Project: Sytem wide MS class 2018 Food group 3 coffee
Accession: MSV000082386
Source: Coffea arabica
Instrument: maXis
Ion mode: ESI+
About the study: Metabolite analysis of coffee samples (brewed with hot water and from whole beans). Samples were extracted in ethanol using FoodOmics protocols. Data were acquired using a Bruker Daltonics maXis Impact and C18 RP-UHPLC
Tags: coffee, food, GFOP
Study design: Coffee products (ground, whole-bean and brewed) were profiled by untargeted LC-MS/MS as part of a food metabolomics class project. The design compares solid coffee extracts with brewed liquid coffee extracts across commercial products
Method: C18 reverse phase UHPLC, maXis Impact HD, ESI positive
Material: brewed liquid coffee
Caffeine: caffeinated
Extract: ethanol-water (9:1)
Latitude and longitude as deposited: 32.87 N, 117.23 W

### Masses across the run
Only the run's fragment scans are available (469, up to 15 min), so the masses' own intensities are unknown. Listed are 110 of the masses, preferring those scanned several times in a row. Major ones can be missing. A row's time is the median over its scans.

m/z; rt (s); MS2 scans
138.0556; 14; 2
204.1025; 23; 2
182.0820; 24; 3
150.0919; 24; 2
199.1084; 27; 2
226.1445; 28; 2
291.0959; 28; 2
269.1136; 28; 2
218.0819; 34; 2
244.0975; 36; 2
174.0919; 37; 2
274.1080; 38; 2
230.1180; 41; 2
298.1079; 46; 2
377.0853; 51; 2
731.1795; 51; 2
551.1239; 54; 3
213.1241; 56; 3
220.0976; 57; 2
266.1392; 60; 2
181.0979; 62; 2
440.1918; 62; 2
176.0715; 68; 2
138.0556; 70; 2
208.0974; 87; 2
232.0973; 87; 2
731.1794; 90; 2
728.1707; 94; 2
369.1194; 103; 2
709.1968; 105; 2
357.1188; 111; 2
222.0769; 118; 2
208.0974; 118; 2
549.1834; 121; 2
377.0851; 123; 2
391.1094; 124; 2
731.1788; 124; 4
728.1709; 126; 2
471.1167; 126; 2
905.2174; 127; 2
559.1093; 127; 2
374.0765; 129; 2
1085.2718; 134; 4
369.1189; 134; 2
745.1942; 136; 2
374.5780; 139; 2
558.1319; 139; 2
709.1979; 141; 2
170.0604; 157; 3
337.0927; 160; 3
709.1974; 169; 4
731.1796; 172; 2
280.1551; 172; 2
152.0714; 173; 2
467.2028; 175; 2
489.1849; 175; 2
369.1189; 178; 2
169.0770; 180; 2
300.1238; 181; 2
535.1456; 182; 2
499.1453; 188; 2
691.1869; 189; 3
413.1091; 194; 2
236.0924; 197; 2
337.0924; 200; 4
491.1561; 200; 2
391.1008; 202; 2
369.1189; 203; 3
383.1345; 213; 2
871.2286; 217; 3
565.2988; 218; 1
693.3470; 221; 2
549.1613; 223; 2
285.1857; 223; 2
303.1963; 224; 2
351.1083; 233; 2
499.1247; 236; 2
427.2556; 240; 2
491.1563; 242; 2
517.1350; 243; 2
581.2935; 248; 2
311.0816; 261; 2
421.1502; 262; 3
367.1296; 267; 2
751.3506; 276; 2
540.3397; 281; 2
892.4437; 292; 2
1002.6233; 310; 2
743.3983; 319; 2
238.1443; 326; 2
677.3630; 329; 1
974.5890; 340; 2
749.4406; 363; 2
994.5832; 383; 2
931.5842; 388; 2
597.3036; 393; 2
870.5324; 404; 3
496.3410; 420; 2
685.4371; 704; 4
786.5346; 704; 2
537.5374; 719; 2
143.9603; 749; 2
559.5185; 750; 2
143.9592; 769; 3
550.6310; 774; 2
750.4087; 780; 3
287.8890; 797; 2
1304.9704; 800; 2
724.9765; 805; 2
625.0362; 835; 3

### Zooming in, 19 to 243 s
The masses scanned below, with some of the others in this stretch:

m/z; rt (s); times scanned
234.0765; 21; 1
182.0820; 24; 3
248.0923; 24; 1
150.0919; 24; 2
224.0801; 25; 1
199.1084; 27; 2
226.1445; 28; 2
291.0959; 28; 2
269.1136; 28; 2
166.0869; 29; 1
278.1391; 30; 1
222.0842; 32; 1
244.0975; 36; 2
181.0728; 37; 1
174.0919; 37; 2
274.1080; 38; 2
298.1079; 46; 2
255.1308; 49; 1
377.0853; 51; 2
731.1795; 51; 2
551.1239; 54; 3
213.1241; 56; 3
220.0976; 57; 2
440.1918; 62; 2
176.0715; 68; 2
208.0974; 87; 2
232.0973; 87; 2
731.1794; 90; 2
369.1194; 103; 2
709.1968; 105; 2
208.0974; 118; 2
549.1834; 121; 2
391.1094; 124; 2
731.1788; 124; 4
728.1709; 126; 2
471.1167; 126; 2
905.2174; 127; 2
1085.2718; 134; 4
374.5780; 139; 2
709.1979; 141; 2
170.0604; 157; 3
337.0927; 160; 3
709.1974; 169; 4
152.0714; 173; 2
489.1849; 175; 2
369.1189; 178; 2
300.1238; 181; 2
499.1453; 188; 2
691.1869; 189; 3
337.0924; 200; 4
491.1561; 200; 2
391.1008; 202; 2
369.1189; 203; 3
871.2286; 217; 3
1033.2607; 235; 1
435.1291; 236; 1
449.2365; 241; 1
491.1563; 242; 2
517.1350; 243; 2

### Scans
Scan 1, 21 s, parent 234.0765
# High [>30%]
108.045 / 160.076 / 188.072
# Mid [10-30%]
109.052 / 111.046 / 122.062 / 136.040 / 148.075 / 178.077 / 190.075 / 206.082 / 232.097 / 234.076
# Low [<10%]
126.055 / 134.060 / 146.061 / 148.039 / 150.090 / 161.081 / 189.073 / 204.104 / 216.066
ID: Ion formula probably C12H12NO4+. This spectrum alone may not be enough to confirm it.
Peak formulas, by exact mass: 234.076: C12H12NO4+ precursor | 216.066: C12H10NO3+ | 206.082: C11H12NO3+ | 188.072: C11H10NO2+ | 160.076: C10H10NO+ | 148.039: C8H6NO2+ | 146.061: C9H8NO+ | 136.040: C7H6NO2+ | 134.060: C8H8NO+ | 126.055: C6H8NO2+ | 111.046: C6H7O2+ | 109.052: C6H7NO+• | 108.045: C6H6NO+

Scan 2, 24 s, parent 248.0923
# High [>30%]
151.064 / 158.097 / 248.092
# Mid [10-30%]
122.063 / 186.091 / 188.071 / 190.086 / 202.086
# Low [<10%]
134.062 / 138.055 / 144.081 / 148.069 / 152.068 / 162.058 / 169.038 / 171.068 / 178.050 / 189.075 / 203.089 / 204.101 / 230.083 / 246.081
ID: Ion C13H14NO4+, likely [M+H]+ of C13H13NO4; structure open.
Peak formulas, by exact mass: 248.092: C13H14NO4+ precursor | 230.083: C13H12NO3+ | 190.086: C11H12NO2+ | 188.071: C11H10NO2+ | 178.050: C9H8NO3+ | 169.038: C7H7NO4+• | 158.097: C11H12N+ | 151.064: C8H9NO2+• | 144.081: C10H10N+ | 138.055: C7H8NO2+ | 134.062: C8H8NO+

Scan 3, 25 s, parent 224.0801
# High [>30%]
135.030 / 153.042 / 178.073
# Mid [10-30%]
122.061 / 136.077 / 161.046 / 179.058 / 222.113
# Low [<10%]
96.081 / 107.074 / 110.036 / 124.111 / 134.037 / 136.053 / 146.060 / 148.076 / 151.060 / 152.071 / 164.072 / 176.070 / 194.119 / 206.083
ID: Ion C8H10N5O3+, likely [M+H]+ of C8H9N5O3; structure open.
Peak formulas, by exact mass: 179.058: C7H7N4O2+ | 178.073: C7H8N5O+ | 161.046: C7H5N4O+ | 153.042: C5H5N4O2+ | 135.030: C5H3N4O+ | 134.037: C6H4N3O+ | 110.036: C4H4N3O+ | 96.081: C6H10N+

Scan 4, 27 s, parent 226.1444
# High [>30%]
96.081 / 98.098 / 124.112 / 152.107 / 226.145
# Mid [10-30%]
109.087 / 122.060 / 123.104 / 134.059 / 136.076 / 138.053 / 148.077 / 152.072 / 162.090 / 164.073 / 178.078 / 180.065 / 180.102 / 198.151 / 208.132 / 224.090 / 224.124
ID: Ion formula probably C12H20NO3+. This spectrum alone may not be enough to confirm it.

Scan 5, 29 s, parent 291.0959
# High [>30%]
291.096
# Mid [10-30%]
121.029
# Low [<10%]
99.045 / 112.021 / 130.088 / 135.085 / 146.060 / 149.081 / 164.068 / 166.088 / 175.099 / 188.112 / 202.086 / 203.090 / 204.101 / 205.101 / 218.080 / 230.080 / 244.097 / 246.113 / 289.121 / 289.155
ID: Ion formula probably C12H16N2NaO5+. A better scan would help confirm this.

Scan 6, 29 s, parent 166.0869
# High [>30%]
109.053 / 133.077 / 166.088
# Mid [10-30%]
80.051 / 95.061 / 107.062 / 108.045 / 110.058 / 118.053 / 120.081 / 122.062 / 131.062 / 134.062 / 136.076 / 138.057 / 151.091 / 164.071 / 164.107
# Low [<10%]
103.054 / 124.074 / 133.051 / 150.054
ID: Ion C9H12NO2+, likely [M+H]+ of C9H11NO2; structure open.

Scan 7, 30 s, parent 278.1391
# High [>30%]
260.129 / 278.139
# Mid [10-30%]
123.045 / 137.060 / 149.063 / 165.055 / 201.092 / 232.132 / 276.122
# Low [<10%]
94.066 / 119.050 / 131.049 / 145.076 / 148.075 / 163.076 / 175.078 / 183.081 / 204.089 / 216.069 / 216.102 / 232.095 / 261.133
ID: Ion C15H20NO4+, likely [M+H]+ of C15H19NO4; structure open. A better scan would help confirm this.
Peak formulas, by exact mass: 278.139: C15H20NO4+ precursor | 260.129: C15H18NO3+ | 201.092: C13H13O2+ | 183.081: C13H11O+ | 165.055: C9H9O3+ | 163.076: C10H11O2+ | 137.060: C8H9O2+ | 131.049: C9H7O+ | 123.045: C7H7O2+ | 119.050: C8H7O+ | 94.066: C6H8N+

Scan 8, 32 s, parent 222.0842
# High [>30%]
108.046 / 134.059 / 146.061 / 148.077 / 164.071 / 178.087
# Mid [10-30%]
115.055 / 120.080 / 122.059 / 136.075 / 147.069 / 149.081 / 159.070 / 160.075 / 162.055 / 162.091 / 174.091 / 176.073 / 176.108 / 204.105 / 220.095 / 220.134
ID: By mass alone: 108.046 C6H6NO+.

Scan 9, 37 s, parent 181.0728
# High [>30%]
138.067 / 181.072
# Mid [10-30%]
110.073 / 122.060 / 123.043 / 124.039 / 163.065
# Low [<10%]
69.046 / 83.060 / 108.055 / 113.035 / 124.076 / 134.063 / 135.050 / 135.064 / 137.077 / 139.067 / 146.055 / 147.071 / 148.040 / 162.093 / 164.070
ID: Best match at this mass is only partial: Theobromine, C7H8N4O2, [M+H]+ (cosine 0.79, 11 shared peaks). Candidate ion formulas, none certain: C7H9N4O2+, score 0.80. The first would be C7H8N4O2 as [M+H]+. Under C7H9N4O2+: fragment formulas: 138.067 C6H8N3O+, 124.039 C6H6NO2+, 113.035 C4H5N2O2+, 110.073 C5H8N3+, 83.060 C4H7N2+. Mass differences fit HNCO to 138.067.

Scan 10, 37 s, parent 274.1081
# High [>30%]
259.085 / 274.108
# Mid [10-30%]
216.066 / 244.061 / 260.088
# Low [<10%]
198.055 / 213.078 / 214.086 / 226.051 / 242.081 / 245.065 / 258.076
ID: Ion C15H16NO4+, likely [M+H]+ of C15H15NO4; structure open. A better scan would help confirm this.
Peak formulas, by exact mass: 274.108: C15H16NO4+ precursor | 259.085: C14H13NO4+• | 244.061: C13H10NO4+ | 226.051: C13H8NO3+ | 216.066: C12H10NO3+

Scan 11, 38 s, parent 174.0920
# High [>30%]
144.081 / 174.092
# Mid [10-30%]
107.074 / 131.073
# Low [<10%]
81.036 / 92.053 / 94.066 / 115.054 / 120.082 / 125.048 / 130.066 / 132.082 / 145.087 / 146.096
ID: Ion formula probably C11H12NO+. A better scan would help confirm this.
Peak formulas, by exact mass: 174.092: C11H12NO+ precursor | 144.081: C10H10N+ | 132.082: C9H10N+ | 131.073: C9H9N+• | 130.066: C9H8N+ | 120.082: C8H10N+ | 115.054: C9H7+ | 107.074: C7H9N+• | 94.066: C6H8N+

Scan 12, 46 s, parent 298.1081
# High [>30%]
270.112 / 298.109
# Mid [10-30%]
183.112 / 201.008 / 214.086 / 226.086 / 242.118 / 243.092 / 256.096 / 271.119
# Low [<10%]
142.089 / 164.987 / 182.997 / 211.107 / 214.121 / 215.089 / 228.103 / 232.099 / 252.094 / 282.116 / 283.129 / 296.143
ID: Reads as metal adduct ion.

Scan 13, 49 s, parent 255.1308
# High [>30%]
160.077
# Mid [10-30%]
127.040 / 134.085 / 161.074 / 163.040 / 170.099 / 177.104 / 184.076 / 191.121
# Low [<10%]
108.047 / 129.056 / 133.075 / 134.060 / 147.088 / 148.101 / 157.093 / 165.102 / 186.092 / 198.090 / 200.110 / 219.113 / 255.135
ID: Unknown.

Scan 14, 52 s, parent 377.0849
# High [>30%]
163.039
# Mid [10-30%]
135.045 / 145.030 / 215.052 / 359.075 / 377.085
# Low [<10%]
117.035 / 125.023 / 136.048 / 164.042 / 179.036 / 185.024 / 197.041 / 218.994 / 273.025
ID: Tentatively Chlorogenic Acid, O=C(C=Cc1ccc(O)c(O)c1)OC1CC(O)(C(=O)O)CC(O)C1O (C16H18O9, [M+Na]+).

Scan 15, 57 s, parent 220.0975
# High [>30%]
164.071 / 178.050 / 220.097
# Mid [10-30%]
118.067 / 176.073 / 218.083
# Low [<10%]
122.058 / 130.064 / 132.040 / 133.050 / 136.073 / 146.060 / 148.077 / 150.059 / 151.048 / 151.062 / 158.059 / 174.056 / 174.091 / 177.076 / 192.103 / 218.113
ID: Ion formula probably C12H14NO3+. This spectrum alone may not be enough to confirm it.
Peak formulas, by exact mass: 220.097: C12H14NO3+ precursor | 192.103: C11H14NO2+ | 178.050: C9H8NO3+ | 174.056: C10H8NO2+ | 164.071: C9H10NO2+ | 148.077: C9H10NO+ | 146.060: C9H8NO+

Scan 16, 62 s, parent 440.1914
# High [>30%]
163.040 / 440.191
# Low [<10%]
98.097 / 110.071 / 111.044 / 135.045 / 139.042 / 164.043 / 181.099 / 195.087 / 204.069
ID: By mass alone: 110.071 C5H8N3+, 98.097 C6H12N+.

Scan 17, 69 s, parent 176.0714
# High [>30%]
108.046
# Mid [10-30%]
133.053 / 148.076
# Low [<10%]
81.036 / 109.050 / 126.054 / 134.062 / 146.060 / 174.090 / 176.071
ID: Ion formula probably C10H10NO2+. A better scan would help confirm this.
Peak formulas, by exact mass: 176.071: C10H10NO2+ precursor | 148.076: C9H10NO+ | 146.060: C9H8NO+ | 133.053: C8H7NO+• | 108.046: C6H6NO+

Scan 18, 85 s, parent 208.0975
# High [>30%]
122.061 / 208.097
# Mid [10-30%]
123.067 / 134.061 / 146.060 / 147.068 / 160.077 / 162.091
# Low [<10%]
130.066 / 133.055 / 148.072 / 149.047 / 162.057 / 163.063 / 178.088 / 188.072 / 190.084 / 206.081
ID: Ion formula probably C11H14NO3+. This spectrum alone may not be enough to confirm it.
Peak formulas, by exact mass: 208.097: C11H14NO3+ precursor | 178.088: C10H12NO2+ | 162.091: C10H12NO+ | 162.057: C9H8NO2+ | 160.077: C10H10NO+ | 146.060: C9H8NO+ | 134.061: C8H8NO+ | 130.066: C9H8N+ | 122.061: C7H8NO+

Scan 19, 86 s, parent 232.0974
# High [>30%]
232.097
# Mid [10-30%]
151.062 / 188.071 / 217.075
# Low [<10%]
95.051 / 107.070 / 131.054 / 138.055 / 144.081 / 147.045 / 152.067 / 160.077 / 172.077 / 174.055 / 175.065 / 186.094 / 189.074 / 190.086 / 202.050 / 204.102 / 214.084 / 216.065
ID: The ion is C13H14NO3+. A better scan would help confirm this.

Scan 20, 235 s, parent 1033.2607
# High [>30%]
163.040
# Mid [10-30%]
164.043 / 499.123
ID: Tentatively Cynarin, O=C(C=Cc1ccc(O)c(O)c1)OC1CC(OC(=O)C=Cc2ccc(O)c(O)c2)(C(=O)O)CC(O)C1O or a related isomer (C25H24O12, [2M+H]+). This ion alone may not settle the call.

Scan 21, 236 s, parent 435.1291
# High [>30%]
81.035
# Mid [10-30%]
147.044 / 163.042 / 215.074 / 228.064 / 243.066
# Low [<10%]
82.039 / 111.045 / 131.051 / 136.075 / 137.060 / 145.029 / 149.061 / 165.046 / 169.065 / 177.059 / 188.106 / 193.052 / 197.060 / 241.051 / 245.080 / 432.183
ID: Ion formula probably C21H23O10+. Some main peaks are unassigned, so the spectrum may be mixed.

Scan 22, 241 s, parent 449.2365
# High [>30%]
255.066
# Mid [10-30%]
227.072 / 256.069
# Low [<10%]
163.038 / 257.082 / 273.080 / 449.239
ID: The ion is C20H34N4NaO6+. This ion alone may not settle the call. Some main peaks are unassigned, so the spectrum may be mixed.

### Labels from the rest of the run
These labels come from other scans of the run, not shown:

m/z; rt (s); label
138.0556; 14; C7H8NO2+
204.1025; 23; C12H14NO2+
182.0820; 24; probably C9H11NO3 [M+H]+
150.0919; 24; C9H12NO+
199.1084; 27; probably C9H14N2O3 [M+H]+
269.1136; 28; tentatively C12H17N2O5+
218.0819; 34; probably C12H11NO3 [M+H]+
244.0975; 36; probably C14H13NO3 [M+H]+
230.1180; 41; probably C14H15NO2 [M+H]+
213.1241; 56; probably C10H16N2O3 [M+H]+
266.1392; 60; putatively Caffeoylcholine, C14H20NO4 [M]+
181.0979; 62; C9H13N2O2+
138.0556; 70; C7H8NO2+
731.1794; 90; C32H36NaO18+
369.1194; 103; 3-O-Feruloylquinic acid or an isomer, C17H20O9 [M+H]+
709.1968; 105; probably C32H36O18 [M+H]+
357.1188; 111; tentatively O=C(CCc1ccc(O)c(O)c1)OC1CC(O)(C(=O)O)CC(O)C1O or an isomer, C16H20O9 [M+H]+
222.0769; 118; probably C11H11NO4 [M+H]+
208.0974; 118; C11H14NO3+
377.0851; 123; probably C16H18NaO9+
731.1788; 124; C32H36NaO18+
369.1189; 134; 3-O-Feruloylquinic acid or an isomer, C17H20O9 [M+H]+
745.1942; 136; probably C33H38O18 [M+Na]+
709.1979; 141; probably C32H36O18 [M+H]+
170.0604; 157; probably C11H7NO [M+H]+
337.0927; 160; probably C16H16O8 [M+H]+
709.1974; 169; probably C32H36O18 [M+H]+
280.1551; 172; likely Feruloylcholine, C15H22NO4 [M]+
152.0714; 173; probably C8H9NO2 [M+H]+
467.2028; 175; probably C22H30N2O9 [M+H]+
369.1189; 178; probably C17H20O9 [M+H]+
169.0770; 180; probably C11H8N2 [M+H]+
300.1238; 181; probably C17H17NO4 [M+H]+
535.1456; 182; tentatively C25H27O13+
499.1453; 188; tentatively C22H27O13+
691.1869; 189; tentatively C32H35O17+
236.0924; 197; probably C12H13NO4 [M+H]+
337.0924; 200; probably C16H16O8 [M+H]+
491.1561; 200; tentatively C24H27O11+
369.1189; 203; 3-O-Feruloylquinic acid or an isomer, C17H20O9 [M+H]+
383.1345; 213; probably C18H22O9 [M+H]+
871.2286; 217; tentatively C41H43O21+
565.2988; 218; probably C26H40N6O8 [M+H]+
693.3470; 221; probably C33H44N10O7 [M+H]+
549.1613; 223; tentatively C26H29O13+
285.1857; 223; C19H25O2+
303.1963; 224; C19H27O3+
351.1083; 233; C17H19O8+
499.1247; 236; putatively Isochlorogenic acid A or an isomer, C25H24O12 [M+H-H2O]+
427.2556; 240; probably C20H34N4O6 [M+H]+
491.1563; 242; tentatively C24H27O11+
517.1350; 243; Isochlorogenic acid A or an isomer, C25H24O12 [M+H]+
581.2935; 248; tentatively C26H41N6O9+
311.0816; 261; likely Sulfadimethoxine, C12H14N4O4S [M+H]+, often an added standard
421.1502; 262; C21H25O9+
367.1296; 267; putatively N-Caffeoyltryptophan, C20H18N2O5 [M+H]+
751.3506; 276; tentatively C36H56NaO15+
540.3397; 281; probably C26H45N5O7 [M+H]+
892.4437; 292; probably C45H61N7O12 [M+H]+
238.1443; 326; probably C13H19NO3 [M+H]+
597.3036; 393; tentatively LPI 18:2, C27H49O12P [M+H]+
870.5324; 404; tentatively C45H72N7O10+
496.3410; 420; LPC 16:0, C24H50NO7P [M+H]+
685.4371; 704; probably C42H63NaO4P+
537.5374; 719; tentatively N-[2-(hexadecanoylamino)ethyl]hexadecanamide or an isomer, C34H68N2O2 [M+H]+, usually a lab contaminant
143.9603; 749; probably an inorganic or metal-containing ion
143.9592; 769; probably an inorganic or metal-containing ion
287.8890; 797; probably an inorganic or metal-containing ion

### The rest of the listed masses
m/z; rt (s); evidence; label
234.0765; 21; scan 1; tentatively C12H12NO4+
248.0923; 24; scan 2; probably C13H13NO4 [M+H]+
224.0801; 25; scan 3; probably C8H9N5O3 [M+H]+
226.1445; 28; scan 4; tentatively C12H20NO3+
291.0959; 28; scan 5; tentatively C12H16N2NaO5+
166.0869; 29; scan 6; probably C9H11NO2 [M+H]+
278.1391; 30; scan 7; probably C15H19NO4 [M+H]+
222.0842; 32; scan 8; unassigned
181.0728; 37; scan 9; unassigned
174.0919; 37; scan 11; tentatively C11H12NO+
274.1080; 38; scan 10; probably C15H15NO4 [M+H]+
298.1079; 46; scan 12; probably a metal adduct ion
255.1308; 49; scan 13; unassigned
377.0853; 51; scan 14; tentatively Chlorogenic Acid, C16H18O9 [M+Na]+
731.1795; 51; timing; probably [2M+Na]+ of the molecule that gives 377.0853 (tentatively Chlorogenic Acid)
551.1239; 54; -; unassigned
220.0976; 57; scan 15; tentatively C12H14NO3+
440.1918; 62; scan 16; unassigned
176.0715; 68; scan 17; tentatively C10H10NO2+
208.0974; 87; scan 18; tentatively C11H14NO3+
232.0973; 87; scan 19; probably C13H14NO3+
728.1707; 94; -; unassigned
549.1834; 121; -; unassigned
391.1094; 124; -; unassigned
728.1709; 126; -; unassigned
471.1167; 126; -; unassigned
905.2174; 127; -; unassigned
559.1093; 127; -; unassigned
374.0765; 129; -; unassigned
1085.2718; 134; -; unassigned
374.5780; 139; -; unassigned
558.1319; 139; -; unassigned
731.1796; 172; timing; probably [M+Na]+ of the molecule that gives 709.1974 (C32H36O18)
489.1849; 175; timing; probably [M+Na]+ of the molecule that gives 467.2028 (C22H30N2O9)
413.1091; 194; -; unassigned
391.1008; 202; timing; probably [M+Na]+ of the molecule that gives 369.1189 (3-O-Feruloylquinic acid or an isomer)
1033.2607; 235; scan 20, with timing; tentatively Cynarin or an isomer, C25H24O12 [2M+H]+, though it may just be [2M+H]+ of the molecule that gives 499.1247 (putatively Isochlorogenic acid A or an isomer)
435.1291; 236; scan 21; tentatively C21H23O10+ (the spectrum may be mixed)
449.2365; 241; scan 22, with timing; probably [M+Na]+ of the molecule that gives 427.2556 (C20H34N4O6)
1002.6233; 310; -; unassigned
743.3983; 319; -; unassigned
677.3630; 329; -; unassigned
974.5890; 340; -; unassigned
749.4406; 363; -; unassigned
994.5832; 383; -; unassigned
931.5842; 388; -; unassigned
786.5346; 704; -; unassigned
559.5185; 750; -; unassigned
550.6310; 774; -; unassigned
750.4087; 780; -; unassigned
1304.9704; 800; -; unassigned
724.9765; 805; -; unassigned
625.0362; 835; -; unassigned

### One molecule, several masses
- At 51 s, 2 masses probably come from one molecule, tentatively Chlorogenic Acid (C16H18O9): 377.0853 [M+Na]+ and 731.1795 [2M+Na]+.
- At 169 s, 2 masses probably come from one molecule, C32H36O18: 709.1974 [M+H]+ and 731.1796 [M+Na]+.
- At 175 s, 2 masses probably come from one molecule, C22H30N2O9: 467.2028 [M+H]+ and 489.1849 [M+Na]+.
- At 203 s, 2 masses probably come from one molecule, 3-O-Feruloylquinic acid or an isomer (C17H20O9): 369.1189 [M+H]+ and 391.1008 [M+Na]+.
- At 240 s, 2 masses probably come from one molecule, C20H34N4O6: 427.2556 [M+H]+ and 449.2365 [M+Na]+.